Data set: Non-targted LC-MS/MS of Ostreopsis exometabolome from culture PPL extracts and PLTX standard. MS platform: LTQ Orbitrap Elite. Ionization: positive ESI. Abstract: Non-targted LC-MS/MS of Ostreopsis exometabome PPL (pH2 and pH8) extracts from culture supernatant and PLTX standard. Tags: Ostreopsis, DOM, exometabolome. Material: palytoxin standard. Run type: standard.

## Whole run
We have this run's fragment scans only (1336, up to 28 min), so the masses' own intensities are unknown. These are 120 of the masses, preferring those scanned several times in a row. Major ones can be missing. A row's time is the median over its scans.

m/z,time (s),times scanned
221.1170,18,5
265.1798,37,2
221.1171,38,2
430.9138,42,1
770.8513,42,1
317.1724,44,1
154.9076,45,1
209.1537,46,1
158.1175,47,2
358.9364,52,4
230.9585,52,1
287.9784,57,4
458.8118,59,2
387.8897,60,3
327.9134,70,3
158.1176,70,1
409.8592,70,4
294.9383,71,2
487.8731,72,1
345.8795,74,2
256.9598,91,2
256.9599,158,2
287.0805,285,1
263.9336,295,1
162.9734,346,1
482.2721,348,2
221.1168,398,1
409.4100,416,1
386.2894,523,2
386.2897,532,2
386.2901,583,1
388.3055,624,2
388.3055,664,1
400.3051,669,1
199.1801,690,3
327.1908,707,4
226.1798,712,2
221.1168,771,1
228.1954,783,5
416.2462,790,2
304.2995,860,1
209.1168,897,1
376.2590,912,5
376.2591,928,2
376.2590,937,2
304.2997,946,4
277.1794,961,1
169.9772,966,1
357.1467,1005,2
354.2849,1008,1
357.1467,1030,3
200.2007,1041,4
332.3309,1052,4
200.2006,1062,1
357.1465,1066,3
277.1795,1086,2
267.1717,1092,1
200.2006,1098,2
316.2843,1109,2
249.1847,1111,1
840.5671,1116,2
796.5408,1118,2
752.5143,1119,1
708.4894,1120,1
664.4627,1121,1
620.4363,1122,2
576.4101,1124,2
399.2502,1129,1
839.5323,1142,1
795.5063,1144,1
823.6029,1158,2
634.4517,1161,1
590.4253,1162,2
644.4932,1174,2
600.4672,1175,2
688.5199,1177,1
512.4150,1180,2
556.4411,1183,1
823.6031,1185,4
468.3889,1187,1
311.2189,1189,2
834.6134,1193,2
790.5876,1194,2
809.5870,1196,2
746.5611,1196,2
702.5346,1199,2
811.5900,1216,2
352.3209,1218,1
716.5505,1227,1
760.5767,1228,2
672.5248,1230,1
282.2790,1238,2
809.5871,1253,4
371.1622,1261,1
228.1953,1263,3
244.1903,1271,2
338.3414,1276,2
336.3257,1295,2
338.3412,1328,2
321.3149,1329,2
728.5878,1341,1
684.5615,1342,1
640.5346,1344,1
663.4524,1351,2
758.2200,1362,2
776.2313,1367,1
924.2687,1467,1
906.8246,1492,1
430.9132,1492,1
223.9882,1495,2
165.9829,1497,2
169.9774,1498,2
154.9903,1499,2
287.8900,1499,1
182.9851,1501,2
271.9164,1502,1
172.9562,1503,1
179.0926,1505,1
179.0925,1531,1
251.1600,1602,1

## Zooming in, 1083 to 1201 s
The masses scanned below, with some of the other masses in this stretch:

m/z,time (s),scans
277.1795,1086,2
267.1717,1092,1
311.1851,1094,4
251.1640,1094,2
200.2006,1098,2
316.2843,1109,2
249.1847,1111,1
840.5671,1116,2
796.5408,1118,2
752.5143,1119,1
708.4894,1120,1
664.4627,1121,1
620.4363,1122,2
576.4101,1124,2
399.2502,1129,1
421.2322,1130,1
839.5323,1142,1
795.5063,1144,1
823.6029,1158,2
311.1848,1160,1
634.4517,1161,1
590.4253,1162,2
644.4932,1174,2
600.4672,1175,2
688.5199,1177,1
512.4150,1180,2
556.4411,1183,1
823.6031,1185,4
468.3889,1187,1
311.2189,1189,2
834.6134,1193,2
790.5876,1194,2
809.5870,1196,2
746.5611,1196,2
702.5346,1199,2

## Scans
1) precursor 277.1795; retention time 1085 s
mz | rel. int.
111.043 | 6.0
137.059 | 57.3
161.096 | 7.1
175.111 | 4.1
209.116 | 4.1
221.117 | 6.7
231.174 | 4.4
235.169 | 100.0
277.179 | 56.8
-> Composition C17H25O3+; not identified further. (p = 1.00).
Peaks:
- 277.179 C17H25O3+ precursor
- 235.169 C15H23O2+ loss of C2H2O
- 231.174 C16H23O+ loss of CH2O2
- 221.117 C13H17O3+ loss of C4H8
- 209.116 C12H17O3+ loss of C5H8
- 175.111 C12H15O+
- 161.096 C11H13O+
- 137.059 C8H9O2+
- 111.043 C6H7O2+

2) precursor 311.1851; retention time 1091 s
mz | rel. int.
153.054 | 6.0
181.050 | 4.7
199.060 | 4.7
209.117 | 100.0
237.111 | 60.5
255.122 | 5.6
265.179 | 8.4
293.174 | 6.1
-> Best ion formula, uncertain: C17H27O5+. (p = 0.83).
Peaks:
- 293.174 C17H25O4+ loss of H2O
- 265.179 C16H25O3+ loss of CH2O2
- 255.122 C13H19O5+ loss of C4H8
- 237.111 C13H17O4+ loss of C4H10O
- 209.117 C12H17O3+
- 199.060 C9H11O5+
- 181.050 C9H9O4+
- 153.054 C8H9O3+

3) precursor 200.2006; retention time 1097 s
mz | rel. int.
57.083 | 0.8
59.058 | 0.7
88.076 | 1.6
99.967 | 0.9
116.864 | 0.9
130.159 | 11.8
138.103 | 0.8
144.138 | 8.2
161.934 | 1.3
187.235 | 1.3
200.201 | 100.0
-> C12H26NO+; most likely C12H25NO as [M+H]+. No structure assigned. (p = 0.97).
Candidates for C12H25NO [M+H]+, with the chance of each:
- N,N-dibutylbutanamide, CCCCN(CCCC)C(=O)CCC 0.28
- N,N-dibutyl-2-methylpropanamide, CCCCN(CCCC)C(=O)C(C)C 0.14
- something else 0.58
Peaks:
- 200.201 C12H26NO+ precursor
- 144.138 C8H18NO+ loss of C4H8
- 130.159 C8H20N+ loss of C4H6O
- 88.076 C4H10NO+

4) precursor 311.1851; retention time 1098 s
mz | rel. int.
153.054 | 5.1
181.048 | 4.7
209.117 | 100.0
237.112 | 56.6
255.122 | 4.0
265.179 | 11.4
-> Best ion formula, uncertain: C17H27O5+. (p = 0.83).
Peaks:
- 265.179 C16H25O3+ loss of CH2O2
- 255.122 C13H19O5+ loss of C4H8
- 237.112 C13H17O4+ loss of C4H10O
- 209.117 C12H17O3+
- 181.048 C9H9O4+
- 153.054 C8H9O3+

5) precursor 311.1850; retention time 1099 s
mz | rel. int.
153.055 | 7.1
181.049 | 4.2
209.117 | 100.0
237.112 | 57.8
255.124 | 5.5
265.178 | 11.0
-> Best ion formula, uncertain: C17H27O5+. (p = 0.83).
Peaks:
- 265.178 C16H25O3+ loss of CH2O2
- 237.112 C13H17O4+ loss of C4H10O
- 209.117 C12H17O3+
- 181.049 C9H9O4+
- 153.055 C8H9O3+

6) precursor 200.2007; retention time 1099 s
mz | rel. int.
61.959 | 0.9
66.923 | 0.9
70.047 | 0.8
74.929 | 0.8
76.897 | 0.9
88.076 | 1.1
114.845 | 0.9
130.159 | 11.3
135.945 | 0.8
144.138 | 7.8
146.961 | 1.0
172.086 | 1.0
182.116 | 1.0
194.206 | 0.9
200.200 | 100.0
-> Best ion formula, uncertain: C12H26NO+. The call may need more than this one scan. (p = 0.84).
Candidates for C12H25NO [M+H]+, with the chance of each:
- N,N-dibutylbutanamide, CCCCN(CCCC)C(=O)CCC 0.20
- N,N-dibutyl-2-methylpropanamide, CCCCN(CCCC)C(=O)C(C)C 0.10
- something else 0.70
Peaks:
- 200.200 C12H26NO+ precursor
- 144.138 C8H18NO+ loss of C4H8
- 130.159 C8H20N+ loss of C4H6O
- 88.076 C4H10NO+

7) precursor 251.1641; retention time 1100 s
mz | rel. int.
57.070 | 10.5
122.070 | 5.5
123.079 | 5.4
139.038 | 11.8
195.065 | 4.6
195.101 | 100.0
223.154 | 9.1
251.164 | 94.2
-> [M+H]+ of C15H22O3; a weak lead is 3,5-Di-Tert-Butyl-4-Hydroxybenzoic Acid, CC(C)(C)c1cc(C(=O)O)cc(C(C)(C)C)c1O or something close to it. (p = 0.54). Class: Benzene and substituted derivatives.
Candidates for C15H22O3 [M+H]+, with the chance of each:
- 3,5-Di-Tert-Butyl-4-Hydroxybenzoic Acid, CC(C)(C)c1cc(C(=O)O)cc(C(C)(C)C)c1O 0.27
- something else 0.73
Peaks:
- 251.164 C15H23O3+ precursor
- 195.101 C11H15O3+ loss of C4H8
- 139.038 C7H7O3+
- 123.079 C8H11O+
- 57.070 C4H9+

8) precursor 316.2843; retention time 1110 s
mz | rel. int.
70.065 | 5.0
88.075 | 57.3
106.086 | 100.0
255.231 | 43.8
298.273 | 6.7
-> [M+H]+ of C18H37NO3; probably N,N-bis(2-hydroxyethyl)tetradecanamide, CCCCCCCCCCCCCC(=O)N(CCO)CCO or a near isomer. (p = 0.73). Class: Fatty Acyls.
Peaks:
- 298.273 C18H36NO2+ loss of H2O
- 255.231 C16H31O2+ loss of C2H7NO
- 106.086 C4H12NO2+
- 88.075 C4H10NO+
- 70.065 C4H8N+

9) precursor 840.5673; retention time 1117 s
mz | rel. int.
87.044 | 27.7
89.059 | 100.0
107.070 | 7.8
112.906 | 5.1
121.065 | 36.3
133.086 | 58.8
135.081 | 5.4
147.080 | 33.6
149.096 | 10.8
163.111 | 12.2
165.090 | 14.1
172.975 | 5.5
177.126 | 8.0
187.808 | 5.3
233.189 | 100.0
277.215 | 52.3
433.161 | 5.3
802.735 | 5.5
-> C42H82NO15+; most likely C42H78O15 as [M+NH4]+. No structure assigned. (p = 0.70).
Peaks:
- 277.215 C18H29O2+
- 233.189 C16H25O+
- 177.126 C12H17O+
- 165.090 C10H13O2+
- 163.111 C11H15O+
- 149.096 C10H13O+
- 147.080 C10H11O+
- 133.086 C6H13O3+
- 121.065 C8H9O+
- 107.070 C4H11O3+
- 89.059 C4H9O2+
- 87.044 C4H7O2+

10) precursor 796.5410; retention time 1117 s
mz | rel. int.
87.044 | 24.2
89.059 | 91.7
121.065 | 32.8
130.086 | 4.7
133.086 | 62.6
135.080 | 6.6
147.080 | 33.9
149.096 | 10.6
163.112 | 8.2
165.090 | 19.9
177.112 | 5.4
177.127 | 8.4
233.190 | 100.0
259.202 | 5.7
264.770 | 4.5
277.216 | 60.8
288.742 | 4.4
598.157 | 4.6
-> C40H78NO14+; most likely C40H74O14 as [M+NH4]+. No structure assigned. (p = 0.93).
Candidates for C40H74O14 [M+NH4]+, with the chance of each:
- Triton X-100.13, CC(C)(C)CC(C)(C)c1ccc(OCCOCCOCCOCCOCCOCCOCCOCCOCCOCCOCCOCCOCCO)cc1 0.48
- CCCCCCCCc1ccc(OCCOCCOCCOCCOCCOCCOCCOCCOCCOCCOCCOCCOCCO)cc1 0.15
- something else 0.37
Peaks:
- 277.216 C18H29O2+
- 233.190 C16H25O+
- 177.127 C12H17O+
- 177.112 C8H17O4+
- 165.090 C10H13O2+
- 163.112 C11H15O+
- 149.096 C10H13O+
- 147.080 C10H11O+
- 135.080 C9H11O+
- 133.086 C6H13O3+
- 121.065 C8H9O+
- 89.059 C4H9O2+
- 87.044 C4H7O2+

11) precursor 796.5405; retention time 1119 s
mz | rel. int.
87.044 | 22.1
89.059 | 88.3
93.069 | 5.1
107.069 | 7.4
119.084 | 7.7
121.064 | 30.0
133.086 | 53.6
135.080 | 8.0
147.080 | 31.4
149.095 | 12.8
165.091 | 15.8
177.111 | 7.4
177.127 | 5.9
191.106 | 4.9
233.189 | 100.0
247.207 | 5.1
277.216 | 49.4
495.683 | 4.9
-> [M+NH4]+ of C40H74O14; a weak lead is Triton X-100.13, CC(C)(C)CC(C)(C)c1ccc(OCCOCCOCCOCCOCCOCCOCCOCCOCCOCCOCCOCCOCCO)cc1 or something close to it. (p = 0.51).
Candidates for C40H74O14 [M+NH4]+, with the chance of each:
- Triton X-100.13, CC(C)(C)CC(C)(C)c1ccc(OCCOCCOCCOCCOCCOCCOCCOCCOCCOCCOCCOCCOCCO)cc1 0.33
- CCCCCCCCc1ccc(OCCOCCOCCOCCOCCOCCOCCOCCOCCOCCOCCOCCOCCO)cc1 0.17
- something else 0.50
Peaks:
- 277.216 C18H29O2+
- 233.189 C16H25O+
- 191.106 C12H15O2+
- 177.127 C12H17O+
- 165.091 C10H13O2+
- 149.095 C10H13O+
- 147.080 C10H11O+
- 135.080 C9H11O+
- 133.086 C6H13O3+
- 121.064 C8H9O+
- 119.084 C9H11+
- 107.069 C4H11O3+
- 93.069 C7H9+
- 89.059 C4H9O2+
- 87.044 C4H7O2+

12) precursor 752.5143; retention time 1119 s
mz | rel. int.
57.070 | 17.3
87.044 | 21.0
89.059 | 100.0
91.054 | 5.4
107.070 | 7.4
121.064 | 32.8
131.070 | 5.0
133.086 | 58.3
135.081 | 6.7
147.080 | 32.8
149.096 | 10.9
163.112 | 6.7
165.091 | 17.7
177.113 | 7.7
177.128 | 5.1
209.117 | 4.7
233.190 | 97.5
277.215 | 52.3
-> Tentatively CC(C)(C)CC(C)(C)c1ccc(OCCOCCOCCOCCOCCOCCOCCOCCOCCOCCOCCOCCO)cc1 (C38H70O13, [M+NH4]+). (p = 0.57).
Candidates for C38H70O13 [M+NH4]+, with the chance of each:
- CC(C)(C)CC(C)(C)c1ccc(OCCOCCOCCOCCOCCOCCOCCOCCOCCOCCOCCOCCO)cc1 0.57
- CCCCCCCCc1ccc(OCCOCCOCCOCCOCCOCCOCCOCCOCCOCCOCCOCCO)cc1 0.08
- something else 0.35
Peaks:
- 277.215 C18H29O2+
- 233.190 C16H25O+
- 209.117 C12H17O3+
- 177.128 C12H17O+
- 165.091 C10H13O2+
- 149.096 C10H13O+
- 147.080 C10H11O+
- 135.081 C9H11O+
- 133.086 C6H13O3+
- 131.070 C6H11O3+
- 121.064 C8H9O+
- 107.070 C4H11O3+
- 91.054 C7H7+
- 89.059 C4H9O2+
- 87.044 C4H7O2+
- 57.070 C4H9+

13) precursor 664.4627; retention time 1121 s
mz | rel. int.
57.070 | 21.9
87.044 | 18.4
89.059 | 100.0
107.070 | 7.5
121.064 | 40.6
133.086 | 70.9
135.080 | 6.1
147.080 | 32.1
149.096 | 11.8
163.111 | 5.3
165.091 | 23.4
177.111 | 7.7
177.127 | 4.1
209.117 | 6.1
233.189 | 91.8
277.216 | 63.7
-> C34H66NO11+; most likely C34H62O11 as [M+NH4]+. No structure assigned. (p = 0.97).
Candidates for C34H62O11 [M+NH4]+, with the chance of each:
- Oxtoxynol-10, CC(C)(C)CC(C)(C)c1ccc(OCCOCCOCCOCCOCCOCCOCCOCCOCCOCCO)cc1 0.48
- CCCCCCCCc1ccc(OCCOCCOCCOCCOCCOCCOCCOCCOCCOCCO)cc1 0.10
- something else 0.42
Peaks:
- 277.216 C18H29O2+
- 233.189 C16H25O+
- 209.117 C12H17O3+
- 177.127 C12H17O+
- 177.111 C8H17O4+
- 165.091 C10H13O2+
- 163.111 C11H15O+
- 149.096 C10H13O+
- 147.080 C10H11O+
- 135.080 C9H11O+
- 133.086 C6H13O3+
- 121.064 C8H9O+
- 107.070 C4H11O3+
- 89.059 C4H9O2+
- 87.044 C4H7O2+
- 57.070 C4H9+

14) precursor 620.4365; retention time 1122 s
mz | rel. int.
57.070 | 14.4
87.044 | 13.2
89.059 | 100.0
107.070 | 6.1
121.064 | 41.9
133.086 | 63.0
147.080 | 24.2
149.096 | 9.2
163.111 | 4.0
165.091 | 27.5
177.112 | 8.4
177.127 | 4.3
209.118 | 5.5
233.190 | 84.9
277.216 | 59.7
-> Level 3: related to the [M+NH4]+ ion of Nonoxynol-9, CCCCCCCCCc1ccc(OCCOCCOCCOCCOCCOCCOCCOCCOCCO)cc1, with -CH2 (-14.0157 Da). Ion C32H62NO10+, neutral C32H58O10. Probably one CH2 fewer (demethylated form or lower homolog); the site is not known. The scaffold is a hypothesis.
Peaks:
- 277.216 C18H29O2+
- 233.190 C16H25O+
- 209.118 C12H17O3+
- 177.112 C8H17O4+
- 165.091 C10H13O2+
- 163.111 C11H15O+
- 149.096 C10H13O+
- 147.080 C10H11O+
- 133.086 C6H13O3+
- 121.064 C8H9O+
- 107.070 C4H11O3+
- 89.059 C4H9O2+
- 87.044 C4H7O2+
- 57.070 C4H9+

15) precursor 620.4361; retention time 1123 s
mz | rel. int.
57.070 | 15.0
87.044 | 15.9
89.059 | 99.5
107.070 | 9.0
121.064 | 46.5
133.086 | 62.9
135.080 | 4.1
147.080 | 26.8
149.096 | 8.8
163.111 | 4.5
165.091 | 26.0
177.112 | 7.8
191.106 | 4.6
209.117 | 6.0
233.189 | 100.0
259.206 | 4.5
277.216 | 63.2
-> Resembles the [M+NH4]+ spectrum of Nonoxynol-9 (CCCCCCCCCc1ccc(OCCOCCOCCOCCOCCOCCOCCOCCOCCO)cc1, m/z 634.4525); the precursor differs by -CH2. So [M+NH4]+ of C32H58O10. Suggests one CH2 fewer (demethylated form or lower homolog). The scaffold is a hypothesis.
Peaks:
- 277.216 C18H29O2+
- 259.206 C18H27O+
- 233.189 C16H25O+
- 209.117 C12H17O3+
- 191.106 C12H15O2+
- 177.112 C8H17O4+
- 165.091 C10H13O2+
- 163.111 C11H15O+
- 149.096 C10H13O+
- 147.080 C10H11O+
- 135.080 C9H11O+
- 133.086 C6H13O3+
- 121.064 C8H9O+
- 107.070 C4H11O3+
- 89.059 C4H9O2+
- 87.044 C4H7O2+
- 57.070 C4H9+

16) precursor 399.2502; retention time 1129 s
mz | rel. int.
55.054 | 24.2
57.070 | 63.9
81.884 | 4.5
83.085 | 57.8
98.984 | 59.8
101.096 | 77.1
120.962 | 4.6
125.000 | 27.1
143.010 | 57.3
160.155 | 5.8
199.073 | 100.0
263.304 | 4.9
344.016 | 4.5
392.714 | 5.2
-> Level 2: Tri(butoxyethyl)phosphate | C18H39O7P | [M+H]+ | CCCCOCCOP(=O)(OCCOCCCC)OCCOCCCC Stereochemistry is not determined.
Peaks:
- 199.073 C6H16O5P+
- 143.010 C2H8O5P+
- 125.000 C2H6O4P+
- 101.096 C6H13O+
- 98.984 H4O4P+
- 83.085 C6H11+
- 57.070 C4H9+
- 55.054 C4H7+

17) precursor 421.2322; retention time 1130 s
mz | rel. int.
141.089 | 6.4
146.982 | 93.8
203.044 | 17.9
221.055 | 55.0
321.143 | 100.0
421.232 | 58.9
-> Appears at about the same time as scan 16, and together they fit one molecule, C18H39O7P, as [M+H]+ there and [M+Na]+ here. That would make the ion C18H39NaO7P+.
Candidates for C18H39O7P [M+Na]+, with the chance of each:
- Tri(butoxyethyl)phosphate, CCCCOCCOP(=O)(OCCOCCCC)OCCOCCCC 0.17
- something else 0.83
Peaks:
- 421.232 C18H39NaO7P+ precursor
- 321.143 C12H27NaO6P+
- 221.055 C6H15NaO5P+
- 203.044 C6H13NaO4P+
- 146.982 C2H5NaO4P+
- 141.089 C6H14NaO2+

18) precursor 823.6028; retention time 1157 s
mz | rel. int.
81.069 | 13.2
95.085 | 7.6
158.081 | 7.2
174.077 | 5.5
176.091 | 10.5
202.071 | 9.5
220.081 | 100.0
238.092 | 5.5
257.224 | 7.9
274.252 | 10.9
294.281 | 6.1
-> Not annotated.

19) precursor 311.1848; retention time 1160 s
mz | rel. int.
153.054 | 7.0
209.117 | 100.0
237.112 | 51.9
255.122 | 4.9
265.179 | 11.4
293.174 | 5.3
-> C17H27O5+; most likely C17H26O5 as [M+H]+. No structure assigned. (p = 0.82).
Peaks:
- 293.174 C17H25O4+ loss of H2O
- 265.179 C16H25O3+ loss of CH2O2
- 255.122 C13H19O5+ loss of C4H8
- 237.112 C13H17O4+ loss of C4H10O
- 209.117 C12H17O3+
- 153.054 C8H9O3+

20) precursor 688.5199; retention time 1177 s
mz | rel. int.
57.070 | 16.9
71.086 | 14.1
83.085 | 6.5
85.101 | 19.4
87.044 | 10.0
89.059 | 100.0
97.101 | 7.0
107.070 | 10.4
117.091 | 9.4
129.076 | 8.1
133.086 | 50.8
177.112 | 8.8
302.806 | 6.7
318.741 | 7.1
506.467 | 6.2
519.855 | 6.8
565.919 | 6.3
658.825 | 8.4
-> [M+NH4]+ of C34H70O12; a weak lead is CCCCCCCCCCCCOCCOCCOCCOCCOCCOCCOCCOCCOCCOCCOCCO or something close to it. (p = 0.54).
Peaks:
- 177.112 C8H17O4+
- 133.086 C6H13O3+
- 117.091 C6H13O2+
- 107.070 C4H11O3+
- 97.101 C7H13+
- 89.059 C4H9O2+
- 87.044 C4H7O2+
- 85.101 C6H13+
- 83.085 C6H11+
- 71.086 C5H11+
- 57.070 C4H9+

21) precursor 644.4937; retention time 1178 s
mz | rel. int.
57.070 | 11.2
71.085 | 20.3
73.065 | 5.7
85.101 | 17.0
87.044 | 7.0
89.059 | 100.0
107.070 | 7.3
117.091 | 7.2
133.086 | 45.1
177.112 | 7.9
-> [M+NH4]+ of C32H66O11; a weak lead is CCCCCCCCCCCCOCCOCCOCCOCCOCCOCCOCCOCCOCCOCCO or something close to it. (p = 0.51).
Peaks:
- 177.112 C8H17O4+
- 133.086 C6H13O3+
- 117.091 C6H13O2+
- 107.070 C4H11O3+
- 89.059 C4H9O2+
- 87.044 C4H7O2+
- 85.101 C6H13+
- 73.065 C4H9O+
- 71.085 C5H11+
- 57.070 C4H9+

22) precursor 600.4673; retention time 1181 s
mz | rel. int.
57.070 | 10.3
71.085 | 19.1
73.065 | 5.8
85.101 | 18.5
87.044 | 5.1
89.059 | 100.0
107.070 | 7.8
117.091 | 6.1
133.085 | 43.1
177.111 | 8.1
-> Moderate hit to Polidocanol, CCCCCCCCCCCCOCCOCCOCCOCCOCCOCCOCCOCCOCCO; C30H62O10 as [M+NH4]+. The formula is firmer than the structure. The spectrum does not place double bonds or branches.
Peaks:
- 177.111 C8H17O4+
- 133.085 C6H13O3+
- 117.091 C6H13O2+
- 89.059 C4H9O2+
- 85.101 C6H13+
- 73.065 C4H9O+
- 71.085 C5H11+
- 57.070 C4H9+

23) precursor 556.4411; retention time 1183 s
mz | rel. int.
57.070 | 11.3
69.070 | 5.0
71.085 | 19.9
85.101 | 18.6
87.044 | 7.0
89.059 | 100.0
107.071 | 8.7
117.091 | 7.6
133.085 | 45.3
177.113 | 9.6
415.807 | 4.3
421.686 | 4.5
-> [M+NH4]+ of C28H58O9; probably Octaethylene glycol monododecyl ether, CCCCCCCCCCCCOCCOCCOCCOCCOCCOCCOCCOCCO or a near isomer. (p = 0.73).
Peaks:
- 133.085 C6H13O3+
- 117.091 C6H13O2+
- 107.071 C4H11O3+
- 89.059 C4H9O2+
- 87.044 C4H7O2+
- 85.101 C6H13+
- 71.085 C5H11+
- 69.070 C5H9+
- 57.070 C4H9+

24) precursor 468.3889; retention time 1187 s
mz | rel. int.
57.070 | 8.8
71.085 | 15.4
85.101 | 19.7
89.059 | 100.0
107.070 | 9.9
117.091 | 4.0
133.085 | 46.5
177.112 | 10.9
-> [M+NH4]+ of C24H50O7; a weak lead is Hexaethylene glycol monododecyl ether, CCCCCCCCCCCCOCCOCCOCCOCCOCCOCCO or something close to it. (p = 0.54).
Peaks:
- 117.091 C6H13O2+
- 107.070 C4H11O3+
- 85.101 C6H13+
- 71.085 C5H11+
- 57.070 C4H9+

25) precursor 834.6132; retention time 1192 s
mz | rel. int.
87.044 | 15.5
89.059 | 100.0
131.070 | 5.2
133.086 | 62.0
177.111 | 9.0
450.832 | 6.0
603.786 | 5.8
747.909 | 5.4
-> Unknown.

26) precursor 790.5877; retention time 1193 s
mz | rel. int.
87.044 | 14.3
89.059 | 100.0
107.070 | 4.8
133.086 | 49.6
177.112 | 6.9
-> Best ion formula, uncertain: C39H84NO14+. (p = 0.58).
Candidates for C39H80O14 [M+NH4]+, with the chance of each:
- CCCCCCCCCCCCCOCCOCCOCCOCCOCCOCCOCCOCCOCCOCCOCCOCCOCCO 0.47
- something else 0.53
Peaks:
- 177.112 C8H17O4+
- 133.086 C6H13O3+
- 107.070 C4H11O3+
- 89.059 C4H9O2+
- 87.044 C4H7O2+

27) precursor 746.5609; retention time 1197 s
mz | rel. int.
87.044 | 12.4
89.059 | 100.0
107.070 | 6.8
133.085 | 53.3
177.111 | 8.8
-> C37H80NO13+; most likely C37H76O13 as [M+NH4]+. No structure assigned. (p = 0.88). Class: Organooxygen compounds.
Candidates for C37H76O13 [M+NH4]+, with the chance of each:
- CCCCCCCCCCCCCOCCOCCOCCOCCOCCOCCOCCOCCOCCOCCOCCOCCO 0.46
- CC(C)CCCCCCCCCCOCCOCCOCCOCCOCCOCCOCCOCCOCCOCCOCCOCCO 0.04
- something else 0.50
Peaks:
- 177.111 C8H17O4+
- 133.085 C6H13O3+
- 107.070 C4H11O3+
- 89.059 C4H9O2+
- 87.044 C4H7O2+

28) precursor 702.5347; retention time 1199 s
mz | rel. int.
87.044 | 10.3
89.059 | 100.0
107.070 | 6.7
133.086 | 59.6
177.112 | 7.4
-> Best ion formula, uncertain: C35H76NO12+. (p = 0.58).
Candidates for C35H72O12 [M+NH4]+, with the chance of each:
- CCCCCCCCCCCCCOCCOCCOCCOCCOCCOCCOCCOCCOCCOCCOCCO 0.41
- something else 0.59
Peaks:
- 177.112 C8H17O4+
- 133.086 C6H13O3+
- 107.070 C4H11O3+
- 89.059 C4H9O2+
- 87.044 C4H7O2+

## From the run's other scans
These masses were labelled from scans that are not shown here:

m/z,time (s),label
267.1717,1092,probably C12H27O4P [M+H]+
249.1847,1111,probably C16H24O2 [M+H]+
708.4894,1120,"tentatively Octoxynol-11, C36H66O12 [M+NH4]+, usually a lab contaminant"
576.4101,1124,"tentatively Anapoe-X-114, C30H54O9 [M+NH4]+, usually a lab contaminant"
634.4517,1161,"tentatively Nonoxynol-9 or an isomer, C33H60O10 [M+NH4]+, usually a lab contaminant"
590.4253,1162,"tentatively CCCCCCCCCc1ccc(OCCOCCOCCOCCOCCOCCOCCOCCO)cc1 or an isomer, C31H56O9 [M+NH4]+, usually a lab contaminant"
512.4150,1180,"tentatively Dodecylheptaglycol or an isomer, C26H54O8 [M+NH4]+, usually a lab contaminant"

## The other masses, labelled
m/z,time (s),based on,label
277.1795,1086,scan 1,C17H25O3+
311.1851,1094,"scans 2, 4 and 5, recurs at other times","tentatively C17H27O5+ (perhaps background, or a peak's tail)"
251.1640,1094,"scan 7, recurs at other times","tentatively 3,5-Di-Tert-Butyl-4-Hydroxybenzoic Acid or an isomer, C15H22O3 [M+H]+, usually a lab contaminant (perhaps background, or a peak's tail)"
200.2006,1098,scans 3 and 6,probably C12H25NO [M+H]+
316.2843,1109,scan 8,"likely N,N-bis(2-hydroxyethyl)tetradecanamide or an isomer, C18H37NO3 [M+H]+, usually a lab contaminant"
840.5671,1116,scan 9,probably C42H78O15 [M+NH4]+
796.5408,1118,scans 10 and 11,"tentatively Triton X-100.13 or an isomer, C40H74O14 [M+NH4]+, usually a lab contaminant"
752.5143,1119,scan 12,"tentatively CC(C)(C)CC(C)(C)c1ccc(OCCOCCOCCOCCOCCOCCOCCOCCOCCOCCOCCOCCO)cc1, C38H70O13 [M+NH4]+, usually a lab contaminant"
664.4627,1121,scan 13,probably C34H62O11 [M+NH4]+
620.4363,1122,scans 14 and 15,probably C32H58O10 [M+NH4]+
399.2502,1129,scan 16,"putatively Tri(butoxyethyl)phosphate, C18H39O7P [M+H]+, usually a lab contaminant"
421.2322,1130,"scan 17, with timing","probably [M+Na]+ of the molecule that gives 399.2502 (putatively Tri(butoxyethyl)phosphate), usually a lab contaminant"
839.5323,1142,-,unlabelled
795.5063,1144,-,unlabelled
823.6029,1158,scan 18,unlabelled
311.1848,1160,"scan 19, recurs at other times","probably C17H26O5 [M+H]+ (perhaps background, or a peak's tail)"
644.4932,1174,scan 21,"tentatively CCCCCCCCCCCCOCCOCCOCCOCCOCCOCCOCCOCCOCCOCCO or an isomer, C32H66O11 [M+NH4]+, usually a lab contaminant"
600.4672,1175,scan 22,"tentatively Polidocanol or an isomer, C30H62O10 [M+NH4]+, usually a lab contaminant"
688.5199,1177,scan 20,"tentatively CCCCCCCCCCCCOCCOCCOCCOCCOCCOCCOCCOCCOCCOCCOCCO or an isomer, C34H70O12 [M+NH4]+, usually a lab contaminant"
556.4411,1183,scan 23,"likely Octaethylene glycol monododecyl ether or an isomer, C28H58O9 [M+NH4]+, usually a lab contaminant"
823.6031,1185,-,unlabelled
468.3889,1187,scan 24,"tentatively Hexaethylene glycol monododecyl ether or an isomer, C24H50O7 [M+NH4]+, usually a lab contaminant"
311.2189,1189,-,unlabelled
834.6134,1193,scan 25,unlabelled
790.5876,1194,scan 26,tentatively C39H84NO14+
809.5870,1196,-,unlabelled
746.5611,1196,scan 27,probably C37H76O13 [M+NH4]+
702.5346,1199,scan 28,tentatively C35H76NO12+

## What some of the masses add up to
- At 1129 s, 2 masses probably come from one molecule, putatively Tri(butoxyethyl)phosphate (C18H39O7P), usually a lab contaminant: 399.2502 [M+H]+ and 421.2322 [M+Na]+.